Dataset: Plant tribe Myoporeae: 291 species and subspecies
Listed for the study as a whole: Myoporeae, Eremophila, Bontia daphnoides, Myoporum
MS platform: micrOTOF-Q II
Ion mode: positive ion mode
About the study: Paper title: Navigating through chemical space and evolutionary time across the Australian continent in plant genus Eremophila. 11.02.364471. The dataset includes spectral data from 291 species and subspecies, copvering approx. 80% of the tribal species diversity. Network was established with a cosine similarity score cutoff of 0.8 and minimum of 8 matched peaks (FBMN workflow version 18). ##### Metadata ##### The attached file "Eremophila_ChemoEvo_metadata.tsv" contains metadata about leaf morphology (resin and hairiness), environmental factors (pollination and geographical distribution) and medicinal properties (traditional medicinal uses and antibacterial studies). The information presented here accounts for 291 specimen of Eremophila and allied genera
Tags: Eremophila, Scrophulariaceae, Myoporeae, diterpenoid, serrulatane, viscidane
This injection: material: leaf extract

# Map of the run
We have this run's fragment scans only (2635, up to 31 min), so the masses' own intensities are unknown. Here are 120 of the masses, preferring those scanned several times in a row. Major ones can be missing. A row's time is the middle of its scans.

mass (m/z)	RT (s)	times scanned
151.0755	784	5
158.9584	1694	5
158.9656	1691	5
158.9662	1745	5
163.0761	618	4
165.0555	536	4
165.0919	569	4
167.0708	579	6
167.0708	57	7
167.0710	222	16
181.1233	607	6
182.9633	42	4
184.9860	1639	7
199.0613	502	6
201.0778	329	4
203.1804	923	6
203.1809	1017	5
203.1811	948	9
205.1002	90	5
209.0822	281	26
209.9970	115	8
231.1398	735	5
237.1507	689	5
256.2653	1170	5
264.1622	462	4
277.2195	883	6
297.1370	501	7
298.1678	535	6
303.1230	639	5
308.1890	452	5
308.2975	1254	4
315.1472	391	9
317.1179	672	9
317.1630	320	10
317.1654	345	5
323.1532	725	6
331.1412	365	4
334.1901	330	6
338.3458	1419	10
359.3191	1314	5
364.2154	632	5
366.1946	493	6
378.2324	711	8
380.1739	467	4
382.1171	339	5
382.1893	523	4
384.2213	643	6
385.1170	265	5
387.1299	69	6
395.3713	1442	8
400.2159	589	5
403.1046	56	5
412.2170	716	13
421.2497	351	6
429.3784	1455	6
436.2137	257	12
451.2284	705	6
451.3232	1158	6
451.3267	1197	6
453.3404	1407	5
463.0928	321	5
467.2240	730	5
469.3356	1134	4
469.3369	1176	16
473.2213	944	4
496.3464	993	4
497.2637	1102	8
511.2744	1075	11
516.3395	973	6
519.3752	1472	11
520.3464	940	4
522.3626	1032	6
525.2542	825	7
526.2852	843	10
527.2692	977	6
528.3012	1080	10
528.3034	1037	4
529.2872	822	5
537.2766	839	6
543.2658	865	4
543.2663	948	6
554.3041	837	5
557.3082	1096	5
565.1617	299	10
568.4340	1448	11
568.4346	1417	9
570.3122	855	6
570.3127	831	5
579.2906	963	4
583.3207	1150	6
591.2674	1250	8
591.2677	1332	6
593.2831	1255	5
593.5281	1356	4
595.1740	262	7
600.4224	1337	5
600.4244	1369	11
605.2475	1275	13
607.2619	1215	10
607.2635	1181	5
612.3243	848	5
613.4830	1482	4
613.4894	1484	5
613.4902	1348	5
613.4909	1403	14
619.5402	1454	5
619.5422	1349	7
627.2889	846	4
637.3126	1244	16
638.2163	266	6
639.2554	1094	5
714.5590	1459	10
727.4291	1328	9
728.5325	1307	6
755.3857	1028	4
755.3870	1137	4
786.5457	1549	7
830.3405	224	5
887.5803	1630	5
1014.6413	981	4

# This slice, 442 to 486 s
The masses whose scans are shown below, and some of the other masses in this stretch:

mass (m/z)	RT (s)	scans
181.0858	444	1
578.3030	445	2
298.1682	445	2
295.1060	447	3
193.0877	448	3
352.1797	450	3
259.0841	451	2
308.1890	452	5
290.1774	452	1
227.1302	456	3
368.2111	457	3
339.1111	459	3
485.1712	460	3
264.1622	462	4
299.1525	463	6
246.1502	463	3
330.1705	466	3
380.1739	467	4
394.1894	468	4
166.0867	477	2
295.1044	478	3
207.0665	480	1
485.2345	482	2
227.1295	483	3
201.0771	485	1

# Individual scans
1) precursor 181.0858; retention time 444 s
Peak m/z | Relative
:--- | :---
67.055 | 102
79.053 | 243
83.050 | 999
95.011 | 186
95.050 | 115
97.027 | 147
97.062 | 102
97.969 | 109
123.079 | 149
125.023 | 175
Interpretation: Losses from the precursor: C4H8 to 125.023. Ion formula probably C10H13O3+.

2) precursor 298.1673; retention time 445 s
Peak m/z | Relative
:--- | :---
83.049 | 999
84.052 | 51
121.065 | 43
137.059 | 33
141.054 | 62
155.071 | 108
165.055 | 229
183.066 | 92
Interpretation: Tentative formulas, best first: C15H24NO5+, score 0.69. If C15H24NO5+: assigned ions: 165.055 C9H9O3+, 83.049 C5H7O+. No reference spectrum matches.

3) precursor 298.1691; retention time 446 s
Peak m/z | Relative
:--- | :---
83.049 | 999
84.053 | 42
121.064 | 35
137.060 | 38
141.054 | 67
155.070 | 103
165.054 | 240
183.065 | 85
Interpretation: Tentative formulas, best first: C15H24NO5+, score 0.27. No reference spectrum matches.

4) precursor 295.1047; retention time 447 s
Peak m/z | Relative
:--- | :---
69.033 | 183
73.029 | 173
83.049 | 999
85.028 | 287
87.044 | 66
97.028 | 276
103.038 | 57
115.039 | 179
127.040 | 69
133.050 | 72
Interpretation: Losses from the precursor: C6H12O6 to 115.039. Tentative formulas, best first: C11H19O9+, score 0.74; C12H15N4O5+, score 0.23. The first would be C11H18O9 as [M+H]+. If C11H19O9+: peaks explained: 85.028 C4H5O2+, 83.049 C5H7O+. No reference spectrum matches.

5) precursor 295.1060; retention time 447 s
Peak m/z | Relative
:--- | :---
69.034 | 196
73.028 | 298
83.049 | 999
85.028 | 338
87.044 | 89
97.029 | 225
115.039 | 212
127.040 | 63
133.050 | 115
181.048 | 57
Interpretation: Losses from the precursor: C6H10O5 to 133.050, C6H12O6 to 115.039. Small ions: 115.039 C5H7O3+, 87.044 C4H7O2+, 85.028 C4H5O2+, 73.028 C3H5O2+. Tentative formulas, best first: C12H15N4O5+, score 0.42. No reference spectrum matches.

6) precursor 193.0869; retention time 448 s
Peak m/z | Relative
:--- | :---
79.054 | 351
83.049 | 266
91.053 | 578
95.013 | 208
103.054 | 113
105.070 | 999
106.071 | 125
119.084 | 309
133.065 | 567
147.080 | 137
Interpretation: Peaks explained: 133.065 C9H9O+, 119.084 C9H11+, 105.070 C8H9+, 91.053 C7H7+, 83.049 C5H7O+, 79.054 C6H7+. Ion formula C11H13O3+; adduct and structure open.

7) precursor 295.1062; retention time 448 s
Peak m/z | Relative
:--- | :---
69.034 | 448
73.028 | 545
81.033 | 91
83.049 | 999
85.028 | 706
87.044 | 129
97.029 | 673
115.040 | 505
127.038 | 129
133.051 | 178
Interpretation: Fragments: 97.029 C5H5O2+, 85.028 C4H5O2+, 83.049 C5H7O+. Ion formula C11H19O9+; adduct and structure open.
Possible structures for C11H20O10 [M+H-H2O]+ (probability):
- Vicianose, OC1COC(OCC2OC(O)C(O)C(O)C2O)C(O)C1O (0.15)
- O=CC(O)C(O)C(O)COC1OC(CO)C(O)C(O)C1O (0.03)
- none of these (0.82)

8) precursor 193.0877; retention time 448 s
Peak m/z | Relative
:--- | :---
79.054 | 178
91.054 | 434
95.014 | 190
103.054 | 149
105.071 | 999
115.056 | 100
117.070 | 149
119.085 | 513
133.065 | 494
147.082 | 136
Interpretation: Ion formula C11H13O3+; adduct and structure open.

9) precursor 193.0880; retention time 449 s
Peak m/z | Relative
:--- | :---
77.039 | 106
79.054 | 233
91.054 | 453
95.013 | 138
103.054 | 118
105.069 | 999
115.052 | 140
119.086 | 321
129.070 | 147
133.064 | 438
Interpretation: Ion formula C11H13O3+; adduct and structure open.

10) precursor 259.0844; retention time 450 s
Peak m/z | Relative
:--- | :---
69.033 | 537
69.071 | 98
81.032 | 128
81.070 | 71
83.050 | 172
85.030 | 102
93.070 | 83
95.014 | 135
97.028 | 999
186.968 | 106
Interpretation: Losses from the precursor: C6H8O6 to 83.050. Ion formula probably C11H15O7+.

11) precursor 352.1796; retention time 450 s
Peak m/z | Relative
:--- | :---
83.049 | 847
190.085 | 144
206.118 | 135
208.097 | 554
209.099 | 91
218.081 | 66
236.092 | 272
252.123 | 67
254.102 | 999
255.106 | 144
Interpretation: Losses from the precursor: C6H10O4 to 206.118. Tentative formulas, best first: C18H26NO6+, score 0.25. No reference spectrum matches.

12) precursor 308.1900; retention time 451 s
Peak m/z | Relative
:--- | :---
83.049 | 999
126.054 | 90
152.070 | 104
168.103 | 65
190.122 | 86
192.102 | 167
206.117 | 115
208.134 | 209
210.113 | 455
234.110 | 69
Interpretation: Ion formula probably C17H26NO4+. Another ion of the same compound would help confirm this.

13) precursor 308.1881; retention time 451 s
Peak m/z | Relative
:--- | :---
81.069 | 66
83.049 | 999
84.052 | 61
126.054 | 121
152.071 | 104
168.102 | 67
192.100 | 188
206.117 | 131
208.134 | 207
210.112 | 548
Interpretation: Ion formula probably C17H26NO4+. Another ion of the same compound would help confirm this.

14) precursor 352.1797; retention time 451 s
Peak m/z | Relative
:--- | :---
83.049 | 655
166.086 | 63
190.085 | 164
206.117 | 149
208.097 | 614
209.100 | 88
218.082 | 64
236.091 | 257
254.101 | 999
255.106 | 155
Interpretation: Tentative formulas, best first: C18H26NO6+, score 0.25. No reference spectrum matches.

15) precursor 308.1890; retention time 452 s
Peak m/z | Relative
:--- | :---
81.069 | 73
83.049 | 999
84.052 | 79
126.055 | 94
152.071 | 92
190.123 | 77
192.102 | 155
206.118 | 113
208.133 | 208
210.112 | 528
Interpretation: Ion formula probably C17H26NO4+. Another ion of the same compound would help confirm this.

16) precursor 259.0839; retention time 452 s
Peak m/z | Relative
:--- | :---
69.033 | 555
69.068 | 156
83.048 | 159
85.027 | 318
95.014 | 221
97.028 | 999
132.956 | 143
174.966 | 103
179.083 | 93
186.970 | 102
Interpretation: Losses from the precursor: C6H10O5 to 97.028, C6H8O6 to 83.048. Ion formula probably C11H15O7+.

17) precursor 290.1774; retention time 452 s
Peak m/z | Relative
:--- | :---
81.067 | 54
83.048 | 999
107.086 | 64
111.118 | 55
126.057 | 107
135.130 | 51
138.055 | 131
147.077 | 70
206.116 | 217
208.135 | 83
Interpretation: Ion formula probably C17H24NO3+.

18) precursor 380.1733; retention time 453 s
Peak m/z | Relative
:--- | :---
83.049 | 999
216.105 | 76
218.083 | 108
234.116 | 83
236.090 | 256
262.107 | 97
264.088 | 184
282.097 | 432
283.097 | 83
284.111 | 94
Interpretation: Fragments: 282.097 C13H16NO6+, 236.090 C12H14NO4+, 83.049 C5H7O+. Ion formula C19H26NO7+; adduct and structure open.

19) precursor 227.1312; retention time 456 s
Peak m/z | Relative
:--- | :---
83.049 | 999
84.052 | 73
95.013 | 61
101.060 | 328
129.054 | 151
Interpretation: Tentative formulas, best first: C12H19O4+, score 0.25. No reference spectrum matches.

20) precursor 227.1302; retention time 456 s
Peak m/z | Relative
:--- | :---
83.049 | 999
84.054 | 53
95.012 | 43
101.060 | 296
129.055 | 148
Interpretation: Tentative formulas, best first: C12H19O4+, score 0.46. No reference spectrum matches.

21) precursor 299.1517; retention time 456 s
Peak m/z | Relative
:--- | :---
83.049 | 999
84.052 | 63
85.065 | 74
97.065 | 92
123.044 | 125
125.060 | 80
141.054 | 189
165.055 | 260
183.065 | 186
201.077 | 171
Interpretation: Ion formula probably C15H23O6+.

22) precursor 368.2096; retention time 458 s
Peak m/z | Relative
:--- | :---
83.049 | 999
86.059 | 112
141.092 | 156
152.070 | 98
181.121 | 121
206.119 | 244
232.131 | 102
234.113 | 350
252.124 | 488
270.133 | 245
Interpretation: Small ions: 141.092 C8H13O2+, 86.059 C4H8NO+. No confident formula. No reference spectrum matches.

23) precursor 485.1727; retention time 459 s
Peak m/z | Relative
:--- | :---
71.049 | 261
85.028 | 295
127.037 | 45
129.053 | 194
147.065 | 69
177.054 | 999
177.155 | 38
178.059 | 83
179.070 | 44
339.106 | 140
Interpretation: Ion formula C22H29O12+; adduct and structure open.

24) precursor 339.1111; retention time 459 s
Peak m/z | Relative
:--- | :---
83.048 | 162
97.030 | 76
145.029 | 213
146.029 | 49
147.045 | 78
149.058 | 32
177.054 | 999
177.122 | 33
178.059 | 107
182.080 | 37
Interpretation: Ion formula C16H19O8+; adduct and structure open.

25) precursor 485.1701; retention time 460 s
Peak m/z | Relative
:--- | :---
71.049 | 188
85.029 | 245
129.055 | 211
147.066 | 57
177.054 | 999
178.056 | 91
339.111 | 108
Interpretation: Ion formula C22H29O12+; adduct and structure open.

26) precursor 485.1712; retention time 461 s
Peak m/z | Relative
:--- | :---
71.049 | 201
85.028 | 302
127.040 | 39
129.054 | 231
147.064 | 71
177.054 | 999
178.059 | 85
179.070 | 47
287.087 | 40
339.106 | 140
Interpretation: Ion formula C22H29O12+; adduct and structure open.

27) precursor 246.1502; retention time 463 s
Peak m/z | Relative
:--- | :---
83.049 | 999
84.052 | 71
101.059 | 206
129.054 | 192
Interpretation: Tentative formulas, best first: C15H20NO2+, score 0.76. The first would be C15H19NO2 as [M+H]+. If C15H20NO2+: assigned product ions: 101.059 C5H9O2+, 83.049 C5H7O+. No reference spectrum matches.

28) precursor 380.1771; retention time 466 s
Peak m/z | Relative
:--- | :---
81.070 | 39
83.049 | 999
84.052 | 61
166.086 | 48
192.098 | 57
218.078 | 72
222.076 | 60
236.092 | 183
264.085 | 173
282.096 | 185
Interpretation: Ion formula C19H26NO7+; adduct and structure open.

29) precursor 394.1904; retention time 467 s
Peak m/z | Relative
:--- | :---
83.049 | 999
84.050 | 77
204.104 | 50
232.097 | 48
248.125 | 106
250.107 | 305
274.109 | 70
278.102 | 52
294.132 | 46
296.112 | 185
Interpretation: Ion formula C20H28NO7+; adduct and structure open.

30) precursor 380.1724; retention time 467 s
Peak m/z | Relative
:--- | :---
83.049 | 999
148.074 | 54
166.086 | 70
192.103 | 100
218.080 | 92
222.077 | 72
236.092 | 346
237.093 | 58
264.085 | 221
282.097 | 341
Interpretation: Peaks explained: 282.097 C13H16NO6+, 236.092 C12H14NO4+, 83.049 C5H7O+. Ion formula C19H26NO7+; adduct and structure open.

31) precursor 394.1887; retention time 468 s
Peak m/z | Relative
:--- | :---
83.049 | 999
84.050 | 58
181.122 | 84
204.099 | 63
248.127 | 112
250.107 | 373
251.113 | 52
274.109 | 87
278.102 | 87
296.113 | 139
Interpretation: Ion formula C20H28NO7+; adduct and structure open.

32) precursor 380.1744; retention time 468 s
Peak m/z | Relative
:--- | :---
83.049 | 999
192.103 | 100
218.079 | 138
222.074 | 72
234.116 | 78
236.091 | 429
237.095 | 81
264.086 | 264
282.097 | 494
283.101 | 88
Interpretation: Ion formula C19H26NO7+; adduct and structure open.

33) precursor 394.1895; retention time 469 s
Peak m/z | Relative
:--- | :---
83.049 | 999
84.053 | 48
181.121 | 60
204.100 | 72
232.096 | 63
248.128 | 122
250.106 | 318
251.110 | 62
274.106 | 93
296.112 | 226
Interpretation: Ion formula C20H28NO7+; adduct and structure open.

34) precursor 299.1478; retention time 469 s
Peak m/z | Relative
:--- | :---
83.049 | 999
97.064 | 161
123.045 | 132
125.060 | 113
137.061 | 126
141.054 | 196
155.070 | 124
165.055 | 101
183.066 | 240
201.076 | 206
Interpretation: Tentative formulas, best first: C15H23O6+, score 0.12. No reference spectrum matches.

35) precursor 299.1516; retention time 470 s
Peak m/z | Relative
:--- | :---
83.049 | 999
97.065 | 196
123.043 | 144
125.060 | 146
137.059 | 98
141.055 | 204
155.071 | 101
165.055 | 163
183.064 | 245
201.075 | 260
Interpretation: Ion formula probably C15H23O6+.

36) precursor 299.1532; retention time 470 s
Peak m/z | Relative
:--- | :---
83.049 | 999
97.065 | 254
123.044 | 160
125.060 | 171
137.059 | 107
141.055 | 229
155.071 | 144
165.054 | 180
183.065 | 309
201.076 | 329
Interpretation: Assigned product ions: 201.076 C9H13O5+, 183.065 C9H11O4+, 97.065 C6H9O+, 83.049 C5H7O+. Ion formula probably C15H23O6+.

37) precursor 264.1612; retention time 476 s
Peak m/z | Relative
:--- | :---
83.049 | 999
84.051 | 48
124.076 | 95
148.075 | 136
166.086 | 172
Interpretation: Tentative formulas, best first: C15H22NO3+, score 0.78. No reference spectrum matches.

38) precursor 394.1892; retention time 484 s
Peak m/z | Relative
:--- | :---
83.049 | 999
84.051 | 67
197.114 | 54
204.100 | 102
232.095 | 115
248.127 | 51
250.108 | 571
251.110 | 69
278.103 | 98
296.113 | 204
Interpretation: Ion formula C20H28NO7+; adduct and structure open.

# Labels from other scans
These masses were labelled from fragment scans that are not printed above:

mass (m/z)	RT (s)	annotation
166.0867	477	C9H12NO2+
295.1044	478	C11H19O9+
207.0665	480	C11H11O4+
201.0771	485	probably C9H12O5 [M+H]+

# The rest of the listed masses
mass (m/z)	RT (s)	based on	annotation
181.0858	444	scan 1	tentatively C10H13O3+
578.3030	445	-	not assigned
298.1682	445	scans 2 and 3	not assigned
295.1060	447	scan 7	C11H19O9+
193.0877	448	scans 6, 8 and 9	C11H13O3+
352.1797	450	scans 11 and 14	not assigned
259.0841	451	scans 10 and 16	tentatively C11H15O7+
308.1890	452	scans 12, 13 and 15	tentatively C17H26NO4+
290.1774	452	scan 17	tentatively C17H24NO3+
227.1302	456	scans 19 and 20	not assigned
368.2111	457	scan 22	not assigned
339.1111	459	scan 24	C16H19O8+
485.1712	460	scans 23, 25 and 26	C22H29O12+
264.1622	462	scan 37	not assigned
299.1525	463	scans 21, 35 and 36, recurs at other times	tentatively C15H23O6+ (perhaps background, or a peak's tail)
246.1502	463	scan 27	not assigned
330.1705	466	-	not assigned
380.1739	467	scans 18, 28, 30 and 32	C19H26NO7+
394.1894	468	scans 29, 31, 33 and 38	C20H28NO7+
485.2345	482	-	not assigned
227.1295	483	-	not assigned